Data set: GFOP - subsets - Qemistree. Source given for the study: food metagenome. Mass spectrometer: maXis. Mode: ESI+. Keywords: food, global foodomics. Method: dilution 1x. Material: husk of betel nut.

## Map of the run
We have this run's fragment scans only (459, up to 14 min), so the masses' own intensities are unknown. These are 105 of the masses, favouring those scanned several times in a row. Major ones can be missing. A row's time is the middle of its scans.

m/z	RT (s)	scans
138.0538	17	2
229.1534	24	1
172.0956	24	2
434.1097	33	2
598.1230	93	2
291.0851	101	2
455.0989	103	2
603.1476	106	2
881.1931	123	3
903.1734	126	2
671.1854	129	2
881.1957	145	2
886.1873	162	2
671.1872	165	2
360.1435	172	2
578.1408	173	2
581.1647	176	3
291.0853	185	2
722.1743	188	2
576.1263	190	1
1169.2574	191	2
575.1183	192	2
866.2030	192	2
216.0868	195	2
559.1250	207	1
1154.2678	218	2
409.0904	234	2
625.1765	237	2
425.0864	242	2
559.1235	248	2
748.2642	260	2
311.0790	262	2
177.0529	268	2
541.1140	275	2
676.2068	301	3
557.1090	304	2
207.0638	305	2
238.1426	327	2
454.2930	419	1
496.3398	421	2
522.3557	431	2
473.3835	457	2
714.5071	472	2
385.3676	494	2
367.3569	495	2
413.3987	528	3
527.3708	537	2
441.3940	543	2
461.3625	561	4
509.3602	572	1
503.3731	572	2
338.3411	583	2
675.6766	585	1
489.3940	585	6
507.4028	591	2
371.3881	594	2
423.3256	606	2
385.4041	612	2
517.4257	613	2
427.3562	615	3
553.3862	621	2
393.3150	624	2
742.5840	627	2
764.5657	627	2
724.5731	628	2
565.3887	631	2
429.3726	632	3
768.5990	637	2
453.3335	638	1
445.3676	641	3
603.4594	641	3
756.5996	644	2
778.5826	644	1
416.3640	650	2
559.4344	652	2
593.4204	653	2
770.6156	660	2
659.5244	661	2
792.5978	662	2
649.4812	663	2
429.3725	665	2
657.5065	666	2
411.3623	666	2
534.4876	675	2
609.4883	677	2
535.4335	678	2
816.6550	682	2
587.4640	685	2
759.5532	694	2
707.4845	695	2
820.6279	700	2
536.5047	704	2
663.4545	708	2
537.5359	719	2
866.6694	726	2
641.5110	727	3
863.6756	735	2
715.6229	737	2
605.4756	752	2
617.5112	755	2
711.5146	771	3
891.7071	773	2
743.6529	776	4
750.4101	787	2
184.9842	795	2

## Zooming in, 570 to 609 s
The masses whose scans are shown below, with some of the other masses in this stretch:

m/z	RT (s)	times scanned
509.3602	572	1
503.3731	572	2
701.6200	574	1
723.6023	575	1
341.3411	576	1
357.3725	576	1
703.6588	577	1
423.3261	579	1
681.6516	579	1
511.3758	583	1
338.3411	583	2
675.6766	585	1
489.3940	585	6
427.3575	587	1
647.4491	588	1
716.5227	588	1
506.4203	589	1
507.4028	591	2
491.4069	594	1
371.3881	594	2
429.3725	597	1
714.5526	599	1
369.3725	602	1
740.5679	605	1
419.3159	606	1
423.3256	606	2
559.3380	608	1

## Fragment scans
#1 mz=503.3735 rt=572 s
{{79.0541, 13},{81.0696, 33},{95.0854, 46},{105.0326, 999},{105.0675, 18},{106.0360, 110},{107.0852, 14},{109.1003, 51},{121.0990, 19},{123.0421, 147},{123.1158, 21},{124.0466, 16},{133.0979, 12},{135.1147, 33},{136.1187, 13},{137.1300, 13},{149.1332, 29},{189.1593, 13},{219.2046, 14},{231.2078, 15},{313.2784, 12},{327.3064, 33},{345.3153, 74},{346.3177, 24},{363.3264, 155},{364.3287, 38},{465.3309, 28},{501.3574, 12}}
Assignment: Ion formula probably C31H51O5+. Confidence 0.59.
Fragment ions:
  95.0854 C7H11+
  105.0326 C7H5O+
  109.1003 C8H13+
  123.0421 C7H7O2+
  345.3153 C24H41O+
  363.3264 C24H43O2+

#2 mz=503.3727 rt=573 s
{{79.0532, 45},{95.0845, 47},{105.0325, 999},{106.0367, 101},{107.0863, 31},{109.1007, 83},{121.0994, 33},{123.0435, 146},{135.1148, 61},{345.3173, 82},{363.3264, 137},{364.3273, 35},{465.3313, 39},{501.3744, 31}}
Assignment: Ion formula probably C31H51O5+. Confidence 0.59.
Fragment ions:
  79.0532 C6H7+
  95.0845 C7H11+
  105.0325 C7H5O+
  109.1007 C8H13+
  123.0435 C7H7O2+
  135.1148 C10H15+
  363.3264 C24H43O2+

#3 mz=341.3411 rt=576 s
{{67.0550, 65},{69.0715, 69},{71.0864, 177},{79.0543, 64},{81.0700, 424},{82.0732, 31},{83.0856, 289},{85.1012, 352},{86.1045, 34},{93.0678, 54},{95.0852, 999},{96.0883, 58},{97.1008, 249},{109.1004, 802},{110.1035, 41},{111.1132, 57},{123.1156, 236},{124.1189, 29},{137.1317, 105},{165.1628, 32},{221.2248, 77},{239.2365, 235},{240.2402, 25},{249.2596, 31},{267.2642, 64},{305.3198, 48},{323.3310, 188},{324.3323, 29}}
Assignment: C22H45O2+; most likely C22H44O2 as [M+H]+. No structure assigned. Confidence 0.92.
Fragment ions:
  67.0550 C5H7+
  71.0864 C5H11+
  79.0543 C6H7+
  81.0700 C6H9+
  83.0856 C6H11+
  85.1012 C6H13+
  93.0678 C7H9+
  95.0852 C7H11+
  97.1008 C7H13+
  109.1004 C8H13+
  123.1156 C9H15+
  137.1317 C10H17+
  239.2365 C16H31O+
  267.2642 C18H35O+ (C4H10O lost)
  305.3198 C22H41+ (2 H2O lost)
  323.3310 C22H43O+ (H2O lost)

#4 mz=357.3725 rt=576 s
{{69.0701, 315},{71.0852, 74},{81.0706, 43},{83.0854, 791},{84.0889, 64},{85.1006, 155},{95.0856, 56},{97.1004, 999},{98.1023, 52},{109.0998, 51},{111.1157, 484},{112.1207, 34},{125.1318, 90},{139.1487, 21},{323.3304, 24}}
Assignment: C23H49O2+; most likely C23H48O2 as [M+H]+. No structure assigned. Confidence 0.77.
Fragment ions:
  69.0701 C5H9+
  71.0852 C5H11+
  81.0706 C6H9+
  83.0854 C6H11+
  85.1006 C6H13+
  95.0856 C7H11+
  97.1004 C7H13+
  109.0998 C8H13+
  111.1157 C8H15+
  125.1318 C9H17+
Chance of each structure for C23H48O2 [M+H]+:
  9% tricosane-1,13-diol, CCCCCCCCCCC(O)CCCCCCCCCCCCO
  8% tricosane-1,12-diol, CCCCCCCCCCCC(O)CCCCCCCCCCCO
  4% tricosane-1,23-diol, OCCCCCCCCCCCCCCCCCCCCCCCO
  79% none of these

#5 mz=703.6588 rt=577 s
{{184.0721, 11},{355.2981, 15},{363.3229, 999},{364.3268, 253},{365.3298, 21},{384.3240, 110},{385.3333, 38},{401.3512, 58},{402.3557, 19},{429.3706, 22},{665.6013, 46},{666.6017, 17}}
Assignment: Appears at about the same time as scan 3, and together they fit one molecule, C22H44O2, as [M+H]+ there and [2M+Na]+ here. From this scan alone: Ion formula probably C46H87O4+. Confidence 0.64.
Fragment ions:
  363.3229 C24H43O2+

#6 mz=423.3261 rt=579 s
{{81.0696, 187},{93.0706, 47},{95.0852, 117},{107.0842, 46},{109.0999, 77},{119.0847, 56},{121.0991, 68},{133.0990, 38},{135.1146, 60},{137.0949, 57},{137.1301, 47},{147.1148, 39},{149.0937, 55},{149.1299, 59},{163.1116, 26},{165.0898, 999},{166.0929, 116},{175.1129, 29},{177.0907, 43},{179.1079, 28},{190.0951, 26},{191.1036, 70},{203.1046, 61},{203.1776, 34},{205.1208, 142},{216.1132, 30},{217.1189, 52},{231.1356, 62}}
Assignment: Ranked ion formulas (unconfirmed): C29H43O2+, score 0.68; C22H47O7+, score 0.08. If C29H43O2+: fragments: 231.1356 C15H19O2+, 217.1189 C14H17O2+, 205.1208 C13H17O2+, 203.1046 C13H15O2+, 191.1036 C12H15O2+, 177.0907 C11H13O2+, 165.0898 C10H13O2+, 149.1299 C11H17+, 149.0937 C10H13O+, 137.1301 C10H17+, 137.0949 C9H13O+, 135.1146 C10H15+, 121.0991 C9H13+, 119.0847 C9H11+, 109.0999 C8H13+, 107.0842 C8H11+, 95.0852 C7H11+, 93.0706 C7H9+, 81.0696 C6H9+. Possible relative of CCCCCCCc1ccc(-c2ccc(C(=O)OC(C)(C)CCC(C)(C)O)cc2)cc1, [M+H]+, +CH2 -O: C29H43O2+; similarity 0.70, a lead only.

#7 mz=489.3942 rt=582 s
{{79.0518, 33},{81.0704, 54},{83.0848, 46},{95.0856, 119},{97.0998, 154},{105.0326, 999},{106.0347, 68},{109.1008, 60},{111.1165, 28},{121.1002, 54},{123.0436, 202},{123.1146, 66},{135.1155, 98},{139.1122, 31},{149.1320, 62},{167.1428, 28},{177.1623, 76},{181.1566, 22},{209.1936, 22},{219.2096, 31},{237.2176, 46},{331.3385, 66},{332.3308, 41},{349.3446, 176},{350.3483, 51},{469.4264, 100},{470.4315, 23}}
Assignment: Ion formula probably C31H53O4+. Confidence 0.88.
Fragment ions:
  81.0704 C6H9+
  83.0848 C6H11+
  95.0856 C7H11+
  97.0998 C7H13+
  105.0326 C7H5O+
  109.1008 C8H13+
  121.1002 C9H13+
  123.0436 C7H7O2+
  123.1146 C9H15+
  135.1155 C10H15+
  149.1320 C11H17+
  177.1623 C13H21+
  237.2176 C16H29O+
  349.3446 C24H45O+

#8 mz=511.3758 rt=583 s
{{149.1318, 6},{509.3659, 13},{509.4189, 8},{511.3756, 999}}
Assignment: Ion formula probably C31H52NaO4+. This ion alone may not settle the call.

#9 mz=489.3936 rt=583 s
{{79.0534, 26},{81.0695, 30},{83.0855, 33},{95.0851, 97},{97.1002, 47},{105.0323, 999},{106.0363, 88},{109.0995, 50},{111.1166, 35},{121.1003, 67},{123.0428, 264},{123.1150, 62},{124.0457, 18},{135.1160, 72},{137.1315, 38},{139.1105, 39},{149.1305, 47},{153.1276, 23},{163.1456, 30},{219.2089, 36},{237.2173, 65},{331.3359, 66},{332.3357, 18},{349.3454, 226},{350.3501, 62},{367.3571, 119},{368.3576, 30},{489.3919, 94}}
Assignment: Ion formula probably C31H53O4+. Confidence 0.88.
Fragment ions:
  95.0851 C7H11+
  97.1002 C7H13+
  105.0323 C7H5O+
  109.0995 C8H13+
  121.1003 C9H13+
  123.0428 C7H7O2+
  123.1150 C9H15+
  135.1160 C10H15+
  149.1305 C11H17+
  237.2173 C16H29O+
  331.3359 C24H43+
  349.3454 C24H45O+
  367.3571 C24H47O2+
  489.3919 C31H53O4+ precursor

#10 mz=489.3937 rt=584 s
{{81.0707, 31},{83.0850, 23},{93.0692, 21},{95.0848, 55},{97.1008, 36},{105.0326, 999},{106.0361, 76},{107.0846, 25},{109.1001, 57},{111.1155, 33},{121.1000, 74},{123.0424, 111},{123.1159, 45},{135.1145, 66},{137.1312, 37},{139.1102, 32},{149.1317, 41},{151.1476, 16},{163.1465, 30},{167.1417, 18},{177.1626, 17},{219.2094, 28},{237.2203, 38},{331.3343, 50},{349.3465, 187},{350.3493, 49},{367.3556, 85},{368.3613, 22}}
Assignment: Ion formula probably C31H53O4+. Confidence 0.88.
Fragment ions:
  95.0848 C7H11+
  105.0326 C7H5O+
  109.1001 C8H13+
  121.1000 C9H13+
  123.0424 C7H7O2+
  123.1159 C9H15+
  135.1145 C10H15+
  149.1317 C11H17+
  331.3343 C24H43+
  349.3465 C24H45O+
  367.3556 C24H47O2+

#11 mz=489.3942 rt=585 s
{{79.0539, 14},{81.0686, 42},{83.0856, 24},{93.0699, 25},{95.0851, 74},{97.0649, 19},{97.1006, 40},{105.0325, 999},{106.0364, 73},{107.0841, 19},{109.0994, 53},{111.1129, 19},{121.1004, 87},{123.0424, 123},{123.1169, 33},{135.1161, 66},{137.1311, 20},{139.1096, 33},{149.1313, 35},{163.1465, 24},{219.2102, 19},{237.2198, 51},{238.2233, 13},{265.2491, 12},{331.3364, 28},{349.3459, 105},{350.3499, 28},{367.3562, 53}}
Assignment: Ion formula probably C31H53O4+. Confidence 0.88.
Fragment ions:
  81.0686 C6H9+
  95.0851 C7H11+
  105.0325 C7H5O+
  109.0994 C8H13+
  121.1004 C9H13+
  123.0424 C7H7O2+
  135.1161 C10H15+
  237.2198 C16H29O+
  349.3459 C24H45O+
  367.3562 C24H47O2+

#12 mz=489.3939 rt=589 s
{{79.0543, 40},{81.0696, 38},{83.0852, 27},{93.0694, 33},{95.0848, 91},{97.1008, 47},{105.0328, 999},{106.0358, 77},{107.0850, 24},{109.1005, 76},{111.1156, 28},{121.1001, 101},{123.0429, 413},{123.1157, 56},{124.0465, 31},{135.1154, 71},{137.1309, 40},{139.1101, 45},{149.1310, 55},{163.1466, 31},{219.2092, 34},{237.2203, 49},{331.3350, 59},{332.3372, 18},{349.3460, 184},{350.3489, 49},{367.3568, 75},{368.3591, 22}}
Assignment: Ion formula probably C31H53O4+. Confidence 0.88.
Fragment ions:
  95.0848 C7H11+
  97.1008 C7H13+
  105.0328 C7H5O+
  109.1005 C8H13+
  121.1001 C9H13+
  123.0429 C7H7O2+
  123.1157 C9H15+
  135.1154 C10H15+
  137.1309 C10H17+
  139.1101 C9H15O+
  149.1310 C11H17+
  237.2203 C16H29O+
  331.3350 C24H43+
  349.3460 C24H45O+
  367.3568 C24H47O2+

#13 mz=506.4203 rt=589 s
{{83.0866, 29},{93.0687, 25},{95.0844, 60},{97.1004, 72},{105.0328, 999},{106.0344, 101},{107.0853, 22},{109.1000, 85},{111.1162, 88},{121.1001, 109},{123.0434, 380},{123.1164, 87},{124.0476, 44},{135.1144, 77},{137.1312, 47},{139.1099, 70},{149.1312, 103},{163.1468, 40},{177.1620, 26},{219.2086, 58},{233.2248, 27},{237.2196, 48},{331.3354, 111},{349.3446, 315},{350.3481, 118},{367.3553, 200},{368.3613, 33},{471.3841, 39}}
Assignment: Ion formula probably C31H56NO4+. Confidence 0.80.
Fragment ions:
  95.0844 C7H11+
  97.1004 C7H13+
  105.0328 C7H5O+
  109.1000 C8H13+
  111.1162 C8H15+
  121.1001 C9H13+
  123.0434 C7H7O2+
  123.1164 C9H15+
  135.1144 C10H15+
  137.1312 C10H17+
  139.1099 C9H15O+
  149.1312 C11H17+
  219.2086 C16H27+
  237.2196 C16H29O+
  331.3354 C24H43+
  349.3446 C24H45O+
  367.3553 C24H47O2+

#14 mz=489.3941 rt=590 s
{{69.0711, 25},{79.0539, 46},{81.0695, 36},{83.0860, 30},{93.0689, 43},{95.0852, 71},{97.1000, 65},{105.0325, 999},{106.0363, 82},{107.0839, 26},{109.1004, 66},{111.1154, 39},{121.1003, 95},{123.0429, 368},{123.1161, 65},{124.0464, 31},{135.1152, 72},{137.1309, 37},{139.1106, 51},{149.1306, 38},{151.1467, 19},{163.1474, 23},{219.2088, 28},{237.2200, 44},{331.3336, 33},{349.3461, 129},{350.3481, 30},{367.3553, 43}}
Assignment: Ion formula probably C31H53O4+. Confidence 0.88.
Fragment ions:
  79.0539 C6H7+
  93.0689 C7H9+
  95.0852 C7H11+
  97.1000 C7H13+
  105.0325 C7H5O+
  109.1004 C8H13+
  121.1003 C9H13+
  123.0429 C7H7O2+
  123.1161 C9H15+
  135.1152 C10H15+
  139.1106 C9H15O+
  237.2200 C16H29O+
  349.3461 C24H45O+
  367.3553 C24H47O2+

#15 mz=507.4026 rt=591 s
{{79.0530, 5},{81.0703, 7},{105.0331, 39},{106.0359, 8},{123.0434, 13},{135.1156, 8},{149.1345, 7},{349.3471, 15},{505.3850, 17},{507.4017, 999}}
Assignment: Ion formula probably C31H55O5+. This ion alone may not settle the call. Confidence 0.80.
Fragment ions:
  79.0530 C6H7+
  81.0703 C6H9+
  105.0331 C7H5O+
  123.0434 C7H7O2+
  135.1156 C10H15+
  349.3471 C24H45O+
  507.4017 C31H55O5+ precursor

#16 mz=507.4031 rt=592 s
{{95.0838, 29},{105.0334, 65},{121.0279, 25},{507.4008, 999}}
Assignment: Ion formula probably C31H55O5+. This ion alone may not settle the call. Confidence 0.84.
Fragment ions:
  95.0838 C7H11+
  105.0334 C7H5O+
  121.0279 C7H5O2+
  507.4008 C31H55O5+ precursor

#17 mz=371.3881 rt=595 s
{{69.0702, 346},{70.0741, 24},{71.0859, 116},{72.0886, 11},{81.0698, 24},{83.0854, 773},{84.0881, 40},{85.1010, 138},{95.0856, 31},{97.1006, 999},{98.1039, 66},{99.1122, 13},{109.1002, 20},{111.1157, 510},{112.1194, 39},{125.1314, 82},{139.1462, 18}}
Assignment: C24H51O2+; most likely C24H50O2 as [M+H]+. No structure assigned. Confidence 0.91. Likely class: Fatty Acyls.
Fragment ions:
  69.0702 C5H9+
  71.0859 C5H11+
  83.0854 C6H11+
  85.1010 C6H13+
  97.1006 C7H13+
  111.1157 C8H15+
  125.1314 C9H17+
Chance of each structure for C24H50O2 [M+H]+:
  12% tetracosane-1,14-diol, CCCCCCCCCCC(O)CCCCCCCCCCCCCO
  9% tetracosane-1,15-diol, CCCCCCCCCC(O)CCCCCCCCCCCCCCO
  8% tetracosane-1,12-diol, CCCCCCCCCCCCC(O)CCCCCCCCCCCO
  5% 1,24-Tetracosanediol, OCCCCCCCCCCCCCCCCCCCCCCCCO
  4% CCCCCCCCCCCC(O)CCCCCCCCCCCCO (in silico)
  62% none of these

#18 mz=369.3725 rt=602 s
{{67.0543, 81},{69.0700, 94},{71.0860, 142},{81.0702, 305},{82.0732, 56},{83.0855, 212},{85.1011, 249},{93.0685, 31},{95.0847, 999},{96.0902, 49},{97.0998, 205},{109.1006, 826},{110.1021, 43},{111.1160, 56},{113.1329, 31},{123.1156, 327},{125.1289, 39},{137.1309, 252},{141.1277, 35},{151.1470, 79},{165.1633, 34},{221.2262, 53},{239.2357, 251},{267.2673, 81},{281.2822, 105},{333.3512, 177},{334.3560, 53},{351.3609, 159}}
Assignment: C24H49O2+; most likely C24H48O2 as [M+H]+. No structure assigned. Confidence 0.83. Likely class: Fatty Acyls.
Fragment ions:
  67.0543 C5H7+
  69.0700 C5H9+
  71.0860 C5H11+
  81.0702 C6H9+
  83.0855 C6H11+
  85.1011 C6H13+
  95.0847 C7H11+
  97.0998 C7H13+
  109.1006 C8H13+
  111.1160 C8H15+
  123.1156 C9H15+
  137.1309 C10H17+
  151.1470 C11H19+
  239.2357 C16H31O+
  267.2673 C18H35O+
  281.2822 C19H37O+ (C5H12O lost)
  333.3512 C24H45+ (2 H2O lost)
  351.3609 C24H47O+ (H2O lost)

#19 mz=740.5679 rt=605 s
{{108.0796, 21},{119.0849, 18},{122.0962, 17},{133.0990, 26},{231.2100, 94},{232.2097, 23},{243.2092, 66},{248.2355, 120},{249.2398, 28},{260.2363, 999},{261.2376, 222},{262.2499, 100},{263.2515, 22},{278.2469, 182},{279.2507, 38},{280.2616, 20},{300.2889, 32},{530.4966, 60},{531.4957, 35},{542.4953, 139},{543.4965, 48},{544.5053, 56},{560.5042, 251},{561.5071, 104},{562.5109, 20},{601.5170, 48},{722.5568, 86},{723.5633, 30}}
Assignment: Tentatively the lipid HexCer 36:3;O3 (C42H77NO9, [M+H]+). Confidence 0.83.
Fragment ions:
  231.2100 C17H27+
  243.2092 C18H27+
  248.2355 C17H30N+
  260.2363 C18H30N+
  262.2499 C18H32N+
  278.2469 C18H32NO+
  542.4953 C36H64NO2+
  544.5053 C36H66NO2+
  560.5042 C36H66NO3+
  601.5170 C39H69O4+
  722.5568 C42H76NO8+ (H2O lost)

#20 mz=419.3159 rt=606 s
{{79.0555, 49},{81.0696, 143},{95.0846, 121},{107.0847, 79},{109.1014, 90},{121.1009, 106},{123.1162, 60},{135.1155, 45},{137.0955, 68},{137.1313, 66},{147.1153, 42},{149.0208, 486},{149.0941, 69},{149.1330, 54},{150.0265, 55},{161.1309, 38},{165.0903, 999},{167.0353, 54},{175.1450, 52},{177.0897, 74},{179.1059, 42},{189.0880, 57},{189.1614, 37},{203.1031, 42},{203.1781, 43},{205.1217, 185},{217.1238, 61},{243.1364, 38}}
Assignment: C26H43O4+; most likely C26H42O4 as [M+H]+. No structure assigned. Confidence 0.92. Likely class: Prenol lipids.
Fragment ions:
  79.0555 C6H7+
  81.0696 C6H9+
  95.0846 C7H11+
  107.0847 C8H11+
  109.1014 C8H13+
  121.1009 C9H13+
  123.1162 C9H15+
  135.1155 C10H15+
  137.0955 C9H13O+
  137.1313 C10H17+
  147.1153 C11H15+
  149.0208 C8H5O3+
  149.0941 C10H13O+
  149.1330 C11H17+
  165.0903 C10H13O2+
  175.1450 C13H19+
  177.0897 C11H13O2+
  179.1059 C11H15O2+
  189.0880 C12H13O2+
  203.1031 C13H15O2+
  203.1781 C15H23+
  205.1217 C13H17O2+
Chance of each structure for C26H42O4 [M+H]+:
  50% 11'-Carboxy-alpha-chromanol, Cc1c(C)c2c(c(C)c1O)CCC(C)(CCCC(C)CCCC(C)CCC(=O)O)O2
  3% CCCCCCOCCCCCCC(=O)C1(C)CCc2c(C)c(O)c(C)c(C)c2O1
  47% none of these

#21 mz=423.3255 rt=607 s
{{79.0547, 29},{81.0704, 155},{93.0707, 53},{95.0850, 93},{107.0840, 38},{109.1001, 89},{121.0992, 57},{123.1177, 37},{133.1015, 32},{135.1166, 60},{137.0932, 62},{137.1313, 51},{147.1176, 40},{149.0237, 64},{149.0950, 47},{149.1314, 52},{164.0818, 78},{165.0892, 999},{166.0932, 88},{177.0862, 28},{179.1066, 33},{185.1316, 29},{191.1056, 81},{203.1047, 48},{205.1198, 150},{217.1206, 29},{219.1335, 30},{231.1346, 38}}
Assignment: Ion formula probably C29H43O2+. A better scan would help confirm this. Confidence 0.86.
Fragment ions:
  81.0704 C6H9+
  93.0707 C7H9+
  95.0850 C7H11+
  109.1001 C8H13+
  121.0992 C9H13+
  135.1166 C10H15+
  137.1313 C10H17+
  147.1176 C11H15+
  149.0950 C10H13O+
  149.1314 C11H17+
  165.0892 C10H13O2+
  191.1056 C12H15O2+
  203.1047 C13H15O2+
  205.1198 C13H17O2+
Chance of each structure:
  26% Vatiquinone, CC(C)=CCCC(C)=CCCC(C)=CCCC(C)(O)CCC1=C(C)C(=O)C(C)=C(C)C1=O as [M+H-H2O]+
  8% CC(C)=CCCC(C)=CC=CC(C)=CCCC1(C)CCc2c(C)c(O)c(C)c(C)c2O1 as [M+H]+
  66% none of these

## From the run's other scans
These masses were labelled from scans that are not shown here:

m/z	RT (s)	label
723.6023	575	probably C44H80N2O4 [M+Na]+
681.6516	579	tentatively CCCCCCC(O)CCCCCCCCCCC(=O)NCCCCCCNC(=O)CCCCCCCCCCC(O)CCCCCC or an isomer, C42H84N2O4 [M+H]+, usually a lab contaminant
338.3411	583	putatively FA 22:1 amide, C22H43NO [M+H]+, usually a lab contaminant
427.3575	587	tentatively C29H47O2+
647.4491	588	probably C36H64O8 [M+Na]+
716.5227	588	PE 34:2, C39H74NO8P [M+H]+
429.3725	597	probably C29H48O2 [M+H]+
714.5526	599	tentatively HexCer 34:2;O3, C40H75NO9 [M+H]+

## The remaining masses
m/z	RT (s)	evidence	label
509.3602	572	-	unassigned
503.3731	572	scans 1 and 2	tentatively C31H51O5+
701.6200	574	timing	probably [M+H]+ of the molecule that gives 723.6023 (C44H80N2O4)
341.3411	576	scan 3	probably C22H44O2 [M+H]+
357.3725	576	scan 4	probably C23H48O2 [M+H]+
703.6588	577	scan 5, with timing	tentatively C46H87O4+, though it may just be [2M+Na]+ of the molecule that gives 341.3411 (C22H44O2)
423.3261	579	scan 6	unassigned
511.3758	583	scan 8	tentatively C31H52NaO4+
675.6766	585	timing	probably [2M+H]+ of the molecule that gives 338.3411 (putatively FA 22:1 amide), usually a lab contaminant
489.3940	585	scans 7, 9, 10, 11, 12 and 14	tentatively C31H53O4+
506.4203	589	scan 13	tentatively C31H56NO4+
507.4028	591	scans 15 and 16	tentatively C31H55O5+
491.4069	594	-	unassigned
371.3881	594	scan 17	probably C24H50O2 [M+H]+
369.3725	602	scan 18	probably C24H48O2 [M+H]+
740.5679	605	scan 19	tentatively HexCer 36:3;O3, C42H77NO9 [M+H]+
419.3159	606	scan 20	probably C26H42O4 [M+H]+
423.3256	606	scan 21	tentatively C29H43O2+
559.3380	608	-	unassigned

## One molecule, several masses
- At 575 s, 2 masses probably come from one molecule, C44H80N2O4: 723.6023 [M+Na]+ and 701.6200 [M+H]+.
- At 583 s, 2 masses probably come from one molecule, putatively FA 22:1 amide (C22H43NO), usually a lab contaminant: 338.3411 [M+H]+ and 675.6766 [2M+H]+.